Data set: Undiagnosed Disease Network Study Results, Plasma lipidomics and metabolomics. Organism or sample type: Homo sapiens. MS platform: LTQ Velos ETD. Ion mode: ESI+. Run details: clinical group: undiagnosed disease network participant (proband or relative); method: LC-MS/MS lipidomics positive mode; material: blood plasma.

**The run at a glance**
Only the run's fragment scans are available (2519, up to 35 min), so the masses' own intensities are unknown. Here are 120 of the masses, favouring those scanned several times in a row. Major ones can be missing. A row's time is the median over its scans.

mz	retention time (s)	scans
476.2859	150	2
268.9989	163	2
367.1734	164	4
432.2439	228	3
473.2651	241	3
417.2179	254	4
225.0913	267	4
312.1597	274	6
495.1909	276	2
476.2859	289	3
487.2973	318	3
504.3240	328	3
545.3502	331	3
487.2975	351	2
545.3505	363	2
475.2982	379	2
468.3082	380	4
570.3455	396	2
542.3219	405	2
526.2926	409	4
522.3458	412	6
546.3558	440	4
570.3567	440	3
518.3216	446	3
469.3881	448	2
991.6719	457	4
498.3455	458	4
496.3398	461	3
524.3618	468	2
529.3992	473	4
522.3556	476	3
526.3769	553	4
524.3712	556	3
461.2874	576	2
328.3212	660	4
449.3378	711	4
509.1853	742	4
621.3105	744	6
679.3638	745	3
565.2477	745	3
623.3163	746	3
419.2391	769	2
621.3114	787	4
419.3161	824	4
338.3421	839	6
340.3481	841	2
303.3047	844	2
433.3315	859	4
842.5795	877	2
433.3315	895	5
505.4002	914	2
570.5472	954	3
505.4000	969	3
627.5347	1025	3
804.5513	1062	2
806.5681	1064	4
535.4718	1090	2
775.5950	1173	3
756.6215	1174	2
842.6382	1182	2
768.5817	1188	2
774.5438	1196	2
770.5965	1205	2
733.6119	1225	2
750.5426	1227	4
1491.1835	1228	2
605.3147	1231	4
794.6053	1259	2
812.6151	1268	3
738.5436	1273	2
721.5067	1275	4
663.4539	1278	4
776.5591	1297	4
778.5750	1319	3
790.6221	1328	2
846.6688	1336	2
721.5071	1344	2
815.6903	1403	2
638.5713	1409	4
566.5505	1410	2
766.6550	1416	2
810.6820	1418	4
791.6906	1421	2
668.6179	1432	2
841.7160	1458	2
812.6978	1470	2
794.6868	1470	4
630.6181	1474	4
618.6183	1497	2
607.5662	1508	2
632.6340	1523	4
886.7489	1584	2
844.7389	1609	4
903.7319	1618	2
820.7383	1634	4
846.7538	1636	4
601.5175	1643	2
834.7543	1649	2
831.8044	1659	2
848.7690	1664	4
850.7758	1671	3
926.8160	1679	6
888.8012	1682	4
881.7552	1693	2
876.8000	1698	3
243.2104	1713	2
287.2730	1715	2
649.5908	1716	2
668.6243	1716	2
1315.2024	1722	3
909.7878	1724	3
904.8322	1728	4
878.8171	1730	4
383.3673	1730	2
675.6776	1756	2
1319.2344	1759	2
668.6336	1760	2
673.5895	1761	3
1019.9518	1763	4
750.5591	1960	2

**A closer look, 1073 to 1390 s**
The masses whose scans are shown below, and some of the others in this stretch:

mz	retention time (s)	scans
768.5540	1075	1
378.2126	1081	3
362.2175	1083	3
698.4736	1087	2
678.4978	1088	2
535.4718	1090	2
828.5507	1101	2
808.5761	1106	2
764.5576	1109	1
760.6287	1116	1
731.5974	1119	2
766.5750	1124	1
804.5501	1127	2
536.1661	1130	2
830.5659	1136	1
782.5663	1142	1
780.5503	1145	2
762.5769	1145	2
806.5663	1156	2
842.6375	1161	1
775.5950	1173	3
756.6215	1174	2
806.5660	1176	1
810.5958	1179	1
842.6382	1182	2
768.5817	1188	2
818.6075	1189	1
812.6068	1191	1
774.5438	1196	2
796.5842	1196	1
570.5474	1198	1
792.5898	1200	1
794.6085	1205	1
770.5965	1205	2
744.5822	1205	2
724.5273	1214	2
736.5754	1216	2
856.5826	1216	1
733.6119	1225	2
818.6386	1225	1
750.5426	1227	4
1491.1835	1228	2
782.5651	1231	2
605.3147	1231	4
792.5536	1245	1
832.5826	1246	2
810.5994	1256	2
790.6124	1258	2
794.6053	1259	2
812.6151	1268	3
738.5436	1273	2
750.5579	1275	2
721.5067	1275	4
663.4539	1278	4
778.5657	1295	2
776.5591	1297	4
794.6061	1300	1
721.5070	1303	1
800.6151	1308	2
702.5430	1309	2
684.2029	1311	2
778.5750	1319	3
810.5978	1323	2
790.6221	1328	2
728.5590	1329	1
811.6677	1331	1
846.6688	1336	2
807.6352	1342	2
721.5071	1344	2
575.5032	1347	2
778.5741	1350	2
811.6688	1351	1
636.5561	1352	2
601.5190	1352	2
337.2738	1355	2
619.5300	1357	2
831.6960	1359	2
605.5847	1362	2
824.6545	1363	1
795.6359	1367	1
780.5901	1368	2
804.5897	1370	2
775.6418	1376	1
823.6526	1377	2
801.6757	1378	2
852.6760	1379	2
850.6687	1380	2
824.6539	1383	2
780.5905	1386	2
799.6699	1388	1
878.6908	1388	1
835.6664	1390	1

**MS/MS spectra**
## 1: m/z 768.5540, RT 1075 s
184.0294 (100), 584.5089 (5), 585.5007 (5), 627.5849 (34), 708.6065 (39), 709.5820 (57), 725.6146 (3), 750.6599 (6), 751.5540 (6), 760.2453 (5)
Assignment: Likely formula C43H78NO8P ([M+H]+, ion C43H79NO8P+). A better scan would help confirm this.

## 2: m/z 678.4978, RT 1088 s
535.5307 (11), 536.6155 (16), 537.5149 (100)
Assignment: Likely inorganic or metal-containing ion. A better scan would help confirm this.

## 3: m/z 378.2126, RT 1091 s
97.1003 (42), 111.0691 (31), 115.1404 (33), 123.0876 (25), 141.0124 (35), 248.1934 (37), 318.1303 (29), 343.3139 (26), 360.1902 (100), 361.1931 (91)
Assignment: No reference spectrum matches. No formula scored well.

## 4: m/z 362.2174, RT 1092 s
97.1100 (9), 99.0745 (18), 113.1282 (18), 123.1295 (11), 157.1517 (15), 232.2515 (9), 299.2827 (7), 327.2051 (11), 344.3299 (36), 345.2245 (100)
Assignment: Ion formula C17H32NO7+; adduct and structure open. A better scan would help confirm this.

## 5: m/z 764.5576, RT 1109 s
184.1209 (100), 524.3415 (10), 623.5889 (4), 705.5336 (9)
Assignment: Ion formula probably C44H79NO7P+. Some main peaks are unassigned, so the spectrum may be mixed.

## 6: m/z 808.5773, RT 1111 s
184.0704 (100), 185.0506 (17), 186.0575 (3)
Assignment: Ion formula probably C46H81NO8P+. What was isolated is the M+2 isotope of that ion.

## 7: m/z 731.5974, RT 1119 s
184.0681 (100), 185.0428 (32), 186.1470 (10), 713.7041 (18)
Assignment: Ion formula probably C41H82N2O6P+. What was isolated is the M+2 isotope of that ion.

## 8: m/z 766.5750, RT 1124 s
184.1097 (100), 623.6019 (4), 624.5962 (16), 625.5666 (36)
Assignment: Fragment formulas: 625.5666 C39H78O3P+, 184.1097 C6H19NO3P+. Ion formula probably C44H81NO7P+.

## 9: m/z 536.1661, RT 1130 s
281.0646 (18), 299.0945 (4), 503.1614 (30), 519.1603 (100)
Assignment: Likely siloxane background ion. A better scan would help confirm this.

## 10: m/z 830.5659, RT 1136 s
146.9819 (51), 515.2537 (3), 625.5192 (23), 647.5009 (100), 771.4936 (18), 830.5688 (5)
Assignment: Peaks explained: 771.4936 C43H73NaO8P+, 146.9819 C2H5NaO4P+. Likely formula C46H82NO8P ([M+Na]+, ion C46H82NNaO8P+). Class: Glycerophospholipids.

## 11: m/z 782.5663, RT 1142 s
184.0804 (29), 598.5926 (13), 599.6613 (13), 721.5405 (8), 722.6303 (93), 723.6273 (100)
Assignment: Ion formula probably C44H81NO8P+. A better scan would help confirm this. Some main peaks are unassigned, so the spectrum may be mixed.

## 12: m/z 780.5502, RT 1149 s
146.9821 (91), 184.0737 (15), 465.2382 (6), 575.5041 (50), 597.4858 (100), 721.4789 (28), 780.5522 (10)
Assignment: Likely formula C42H80NO8P ([M+Na]+, ion C42H80NNaO8P+).

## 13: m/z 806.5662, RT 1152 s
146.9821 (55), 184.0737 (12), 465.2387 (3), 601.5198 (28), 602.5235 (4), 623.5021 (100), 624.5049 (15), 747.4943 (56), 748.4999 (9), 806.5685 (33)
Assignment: Fragments: 747.4943 C41H73NaO8P+, 146.9821 C2H5NaO4P+. Ion formula probably C44H82NNaO8P+.

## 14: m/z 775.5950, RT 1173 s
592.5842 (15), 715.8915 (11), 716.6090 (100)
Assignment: Ion formula probably C42H84N2O8P+. A better scan would help confirm this.

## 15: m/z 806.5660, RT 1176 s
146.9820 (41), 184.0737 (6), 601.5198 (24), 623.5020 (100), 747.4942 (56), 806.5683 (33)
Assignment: Fragments: 747.4942 C41H73NaO8P+, 146.9820 C2H5NaO4P+. Likely the lipid PC 36:3 (C44H82NO8P, [M+Na]+).

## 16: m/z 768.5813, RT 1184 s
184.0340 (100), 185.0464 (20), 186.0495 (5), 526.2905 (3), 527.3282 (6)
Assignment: Ion formula probably C44H81NO7P+. What was isolated is the M+2 isotope of that ion.

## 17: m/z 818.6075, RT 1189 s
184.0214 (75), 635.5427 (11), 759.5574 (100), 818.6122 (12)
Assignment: Likely the lipid PC O-40:7 (C48H84NO7P, [M+H]+). A better scan would help confirm this.

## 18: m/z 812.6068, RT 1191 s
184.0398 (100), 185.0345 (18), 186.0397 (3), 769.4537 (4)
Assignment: Ion formula probably C46H85NO8P+. What was isolated is the M+2 isotope of that ion.

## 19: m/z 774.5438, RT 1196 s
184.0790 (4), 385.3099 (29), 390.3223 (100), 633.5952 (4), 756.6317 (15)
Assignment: Ion formula probably C45H77NO7P+.

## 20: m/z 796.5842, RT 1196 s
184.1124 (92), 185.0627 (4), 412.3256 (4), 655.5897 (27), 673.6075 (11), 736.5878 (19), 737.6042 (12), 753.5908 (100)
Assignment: Ion formula probably C45H83NO8P+.

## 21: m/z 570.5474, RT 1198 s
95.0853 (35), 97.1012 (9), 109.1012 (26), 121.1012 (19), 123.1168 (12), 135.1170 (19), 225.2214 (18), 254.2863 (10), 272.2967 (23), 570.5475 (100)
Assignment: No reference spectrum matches. No formula scored well. Fragments with one fitting formula: 135.1170 C10H15+, 123.1168 C9H15+, 121.1012 C9H13+, 109.1012 C8H13+, 95.0853 C7H11+.

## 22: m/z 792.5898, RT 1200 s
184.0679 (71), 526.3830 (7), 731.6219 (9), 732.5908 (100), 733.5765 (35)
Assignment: Ion formula probably C46H83NO7P+.

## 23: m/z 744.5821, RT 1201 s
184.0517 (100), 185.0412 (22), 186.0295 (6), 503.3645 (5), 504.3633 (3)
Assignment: A weak lead: PC O-34:3, C42H80NO7P, [M+H]+. What was isolated is the M+2 isotope of that ion.

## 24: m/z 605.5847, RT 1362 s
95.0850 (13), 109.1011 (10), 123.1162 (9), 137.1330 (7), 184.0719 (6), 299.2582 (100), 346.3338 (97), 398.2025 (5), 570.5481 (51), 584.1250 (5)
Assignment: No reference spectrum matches. No formula scored well. Losses from the precursor: H2O + NH3 to 570.5481. Fragments with one fitting formula: 137.1330 C10H17+, 123.1162 C9H15+, 109.1011 C8H13+, 95.0850 C7H11+.

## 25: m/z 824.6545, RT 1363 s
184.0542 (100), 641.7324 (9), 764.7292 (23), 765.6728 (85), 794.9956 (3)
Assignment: Ion formula probably C48H91NO7P+. A better scan would help confirm this. Some main peaks are unassigned, so the spectrum may be mixed.

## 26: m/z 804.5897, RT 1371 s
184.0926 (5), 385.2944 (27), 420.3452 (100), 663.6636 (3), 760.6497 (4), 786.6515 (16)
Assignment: Ion formula C47H83NO7P+; adduct and structure open. A better scan would help confirm this.

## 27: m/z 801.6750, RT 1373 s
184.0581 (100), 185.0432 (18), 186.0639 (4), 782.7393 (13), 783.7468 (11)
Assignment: Ion formula probably C46H92N2O6P+. What was isolated is the M+2 isotope of that ion.

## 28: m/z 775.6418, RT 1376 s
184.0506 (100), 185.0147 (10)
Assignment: Ion formula probably C44H89NO7P+. What was isolated is the M+1 isotope of that ion.

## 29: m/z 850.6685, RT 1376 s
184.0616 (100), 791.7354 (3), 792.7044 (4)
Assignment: Ion formula probably C50H93NO7P+. A better scan would help confirm this.

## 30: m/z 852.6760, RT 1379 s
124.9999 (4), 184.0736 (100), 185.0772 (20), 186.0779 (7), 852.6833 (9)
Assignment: Likely the lipid PC O-42:5 (C50H92NO7P, [M+H]+). What was isolated is the M+2 isotope of that ion.

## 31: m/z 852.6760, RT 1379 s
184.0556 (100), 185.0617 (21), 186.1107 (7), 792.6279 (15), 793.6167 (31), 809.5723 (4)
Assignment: Ion formula probably C50H93NO7P+. What was isolated is the M+2 isotope of that ion.

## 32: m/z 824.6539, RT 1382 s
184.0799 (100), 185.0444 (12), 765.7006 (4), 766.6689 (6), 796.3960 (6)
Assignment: Ion formula C48H91NO7P+; adduct and structure open. A better scan would help confirm this.

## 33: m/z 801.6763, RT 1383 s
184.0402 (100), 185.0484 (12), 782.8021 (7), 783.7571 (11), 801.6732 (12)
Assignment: A weak lead: SM 41:2;O2, C46H91N2O6P, [M+H]+. What was isolated is the M+2 isotope of that ion.

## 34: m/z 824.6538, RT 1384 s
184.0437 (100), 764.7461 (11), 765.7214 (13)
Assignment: Ion formula probably C48H91NO7P+. A better scan would help confirm this.

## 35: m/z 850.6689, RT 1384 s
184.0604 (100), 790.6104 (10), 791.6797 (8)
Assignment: A weak lead: PC 42:3, C50H94NO8P, [M+H-H2O]+. A better scan would help confirm this.

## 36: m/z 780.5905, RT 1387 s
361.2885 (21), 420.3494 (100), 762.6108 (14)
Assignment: Ion formula probably C45H83NO7P+. A better scan would help confirm this.

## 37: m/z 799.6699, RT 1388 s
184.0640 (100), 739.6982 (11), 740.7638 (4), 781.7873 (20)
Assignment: Likely formula C46H91N2O6P ([M+H]+, ion C46H92N2O6P+). A better scan would help confirm this.

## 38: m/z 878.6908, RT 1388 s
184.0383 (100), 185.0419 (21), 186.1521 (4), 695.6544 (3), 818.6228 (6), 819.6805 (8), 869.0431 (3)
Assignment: Ion formula probably C52H95NO7P+. What was isolated is the M+2 isotope of that ion.

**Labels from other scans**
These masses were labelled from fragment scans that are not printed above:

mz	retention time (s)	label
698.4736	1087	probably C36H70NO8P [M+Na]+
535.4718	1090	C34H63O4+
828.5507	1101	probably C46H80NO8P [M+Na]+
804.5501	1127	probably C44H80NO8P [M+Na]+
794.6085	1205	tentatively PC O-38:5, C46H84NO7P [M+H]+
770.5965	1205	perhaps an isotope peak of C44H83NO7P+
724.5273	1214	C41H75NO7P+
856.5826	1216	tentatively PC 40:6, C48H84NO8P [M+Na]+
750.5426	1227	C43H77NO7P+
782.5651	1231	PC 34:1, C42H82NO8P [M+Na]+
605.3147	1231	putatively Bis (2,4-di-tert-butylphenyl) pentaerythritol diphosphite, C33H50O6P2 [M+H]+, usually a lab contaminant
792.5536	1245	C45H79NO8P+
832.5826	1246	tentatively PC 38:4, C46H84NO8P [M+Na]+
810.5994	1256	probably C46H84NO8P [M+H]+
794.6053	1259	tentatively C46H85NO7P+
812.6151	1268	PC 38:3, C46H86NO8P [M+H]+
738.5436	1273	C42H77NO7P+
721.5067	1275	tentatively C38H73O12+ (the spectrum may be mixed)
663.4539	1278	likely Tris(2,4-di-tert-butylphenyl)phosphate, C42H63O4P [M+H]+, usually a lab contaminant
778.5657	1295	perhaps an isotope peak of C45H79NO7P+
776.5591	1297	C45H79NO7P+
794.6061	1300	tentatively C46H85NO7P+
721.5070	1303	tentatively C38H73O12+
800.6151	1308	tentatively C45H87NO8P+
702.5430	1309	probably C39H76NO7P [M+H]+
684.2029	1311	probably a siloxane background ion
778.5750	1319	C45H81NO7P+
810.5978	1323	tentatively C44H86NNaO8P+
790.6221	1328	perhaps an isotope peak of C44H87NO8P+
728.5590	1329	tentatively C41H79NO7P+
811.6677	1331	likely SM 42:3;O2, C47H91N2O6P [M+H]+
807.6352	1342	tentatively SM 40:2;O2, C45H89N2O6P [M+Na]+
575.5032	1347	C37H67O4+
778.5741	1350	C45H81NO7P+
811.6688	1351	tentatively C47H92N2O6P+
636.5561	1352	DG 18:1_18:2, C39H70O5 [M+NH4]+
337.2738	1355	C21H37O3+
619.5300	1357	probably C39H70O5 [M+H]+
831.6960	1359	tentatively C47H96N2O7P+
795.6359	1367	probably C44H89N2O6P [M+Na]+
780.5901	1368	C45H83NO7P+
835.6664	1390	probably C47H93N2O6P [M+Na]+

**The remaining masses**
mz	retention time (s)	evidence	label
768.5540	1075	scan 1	probably C43H78NO8P [M+H]+
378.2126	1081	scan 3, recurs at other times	unassigned (perhaps background, or a peak's tail)
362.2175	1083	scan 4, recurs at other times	probably C17H32NO7+ (perhaps background, or a peak's tail)
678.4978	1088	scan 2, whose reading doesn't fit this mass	unassigned
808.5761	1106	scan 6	perhaps an isotope peak of C46H81NO8P+
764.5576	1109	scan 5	tentatively C44H79NO7P+ (the spectrum may be mixed)
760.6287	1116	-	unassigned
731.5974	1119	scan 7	perhaps an isotope peak of C41H82N2O6P+
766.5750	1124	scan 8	tentatively C44H81NO7P+
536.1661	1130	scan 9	probably a siloxane background ion
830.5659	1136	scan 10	probably C46H82NO8P [M+Na]+
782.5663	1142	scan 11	tentatively C44H81NO8P+ (the spectrum may be mixed)
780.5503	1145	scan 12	probably C42H80NO8P [M+Na]+
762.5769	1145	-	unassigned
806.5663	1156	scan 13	tentatively C44H82NNaO8P+
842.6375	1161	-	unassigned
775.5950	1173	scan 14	tentatively C42H84N2O8P+
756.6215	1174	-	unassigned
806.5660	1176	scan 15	likely PC 36:3, C44H82NO8P [M+Na]+
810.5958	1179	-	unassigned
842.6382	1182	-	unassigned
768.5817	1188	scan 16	perhaps an isotope peak of C44H81NO7P+
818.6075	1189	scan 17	likely PC O-40:7, C48H84NO7P [M+H]+
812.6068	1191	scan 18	perhaps an isotope peak of C46H85NO8P+
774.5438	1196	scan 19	tentatively C45H77NO7P+
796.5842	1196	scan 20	tentatively C45H83NO8P+
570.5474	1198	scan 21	unassigned
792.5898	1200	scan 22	tentatively C46H83NO7P+
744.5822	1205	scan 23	perhaps an isotope peak of C42H81NO7P+
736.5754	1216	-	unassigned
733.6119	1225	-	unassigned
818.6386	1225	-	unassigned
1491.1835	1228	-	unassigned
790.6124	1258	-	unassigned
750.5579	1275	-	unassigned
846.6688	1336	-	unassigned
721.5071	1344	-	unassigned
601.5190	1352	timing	probably [M+H-H2O]+ of the molecule that gives 636.5561 (DG 18:1_18:2)
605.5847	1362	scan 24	unassigned
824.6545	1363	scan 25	tentatively C48H91NO7P+ (the spectrum may be mixed)
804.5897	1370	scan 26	probably C47H83NO7P+
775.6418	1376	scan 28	perhaps an isotope peak of C44H89NO7P+
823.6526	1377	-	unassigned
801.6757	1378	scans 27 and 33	perhaps an isotope peak of C46H92N2O6P+
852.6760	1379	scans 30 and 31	perhaps an isotope peak of C50H93NO7P+
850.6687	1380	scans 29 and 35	tentatively PC 42:3, C50H94NO8P [M+H-H2O]+
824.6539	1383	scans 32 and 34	probably C48H91NO7P+
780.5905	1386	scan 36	tentatively C45H83NO7P+
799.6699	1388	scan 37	probably C46H91N2O6P [M+H]+
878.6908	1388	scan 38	perhaps an isotope peak of C52H95NO7P+

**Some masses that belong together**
- At 1352 s, 2 masses probably come from one molecule, DG 18:1_18:2 (C39H70O5): 636.5561 [M+NH4]+ and 601.5190 [M+H-H2O]+.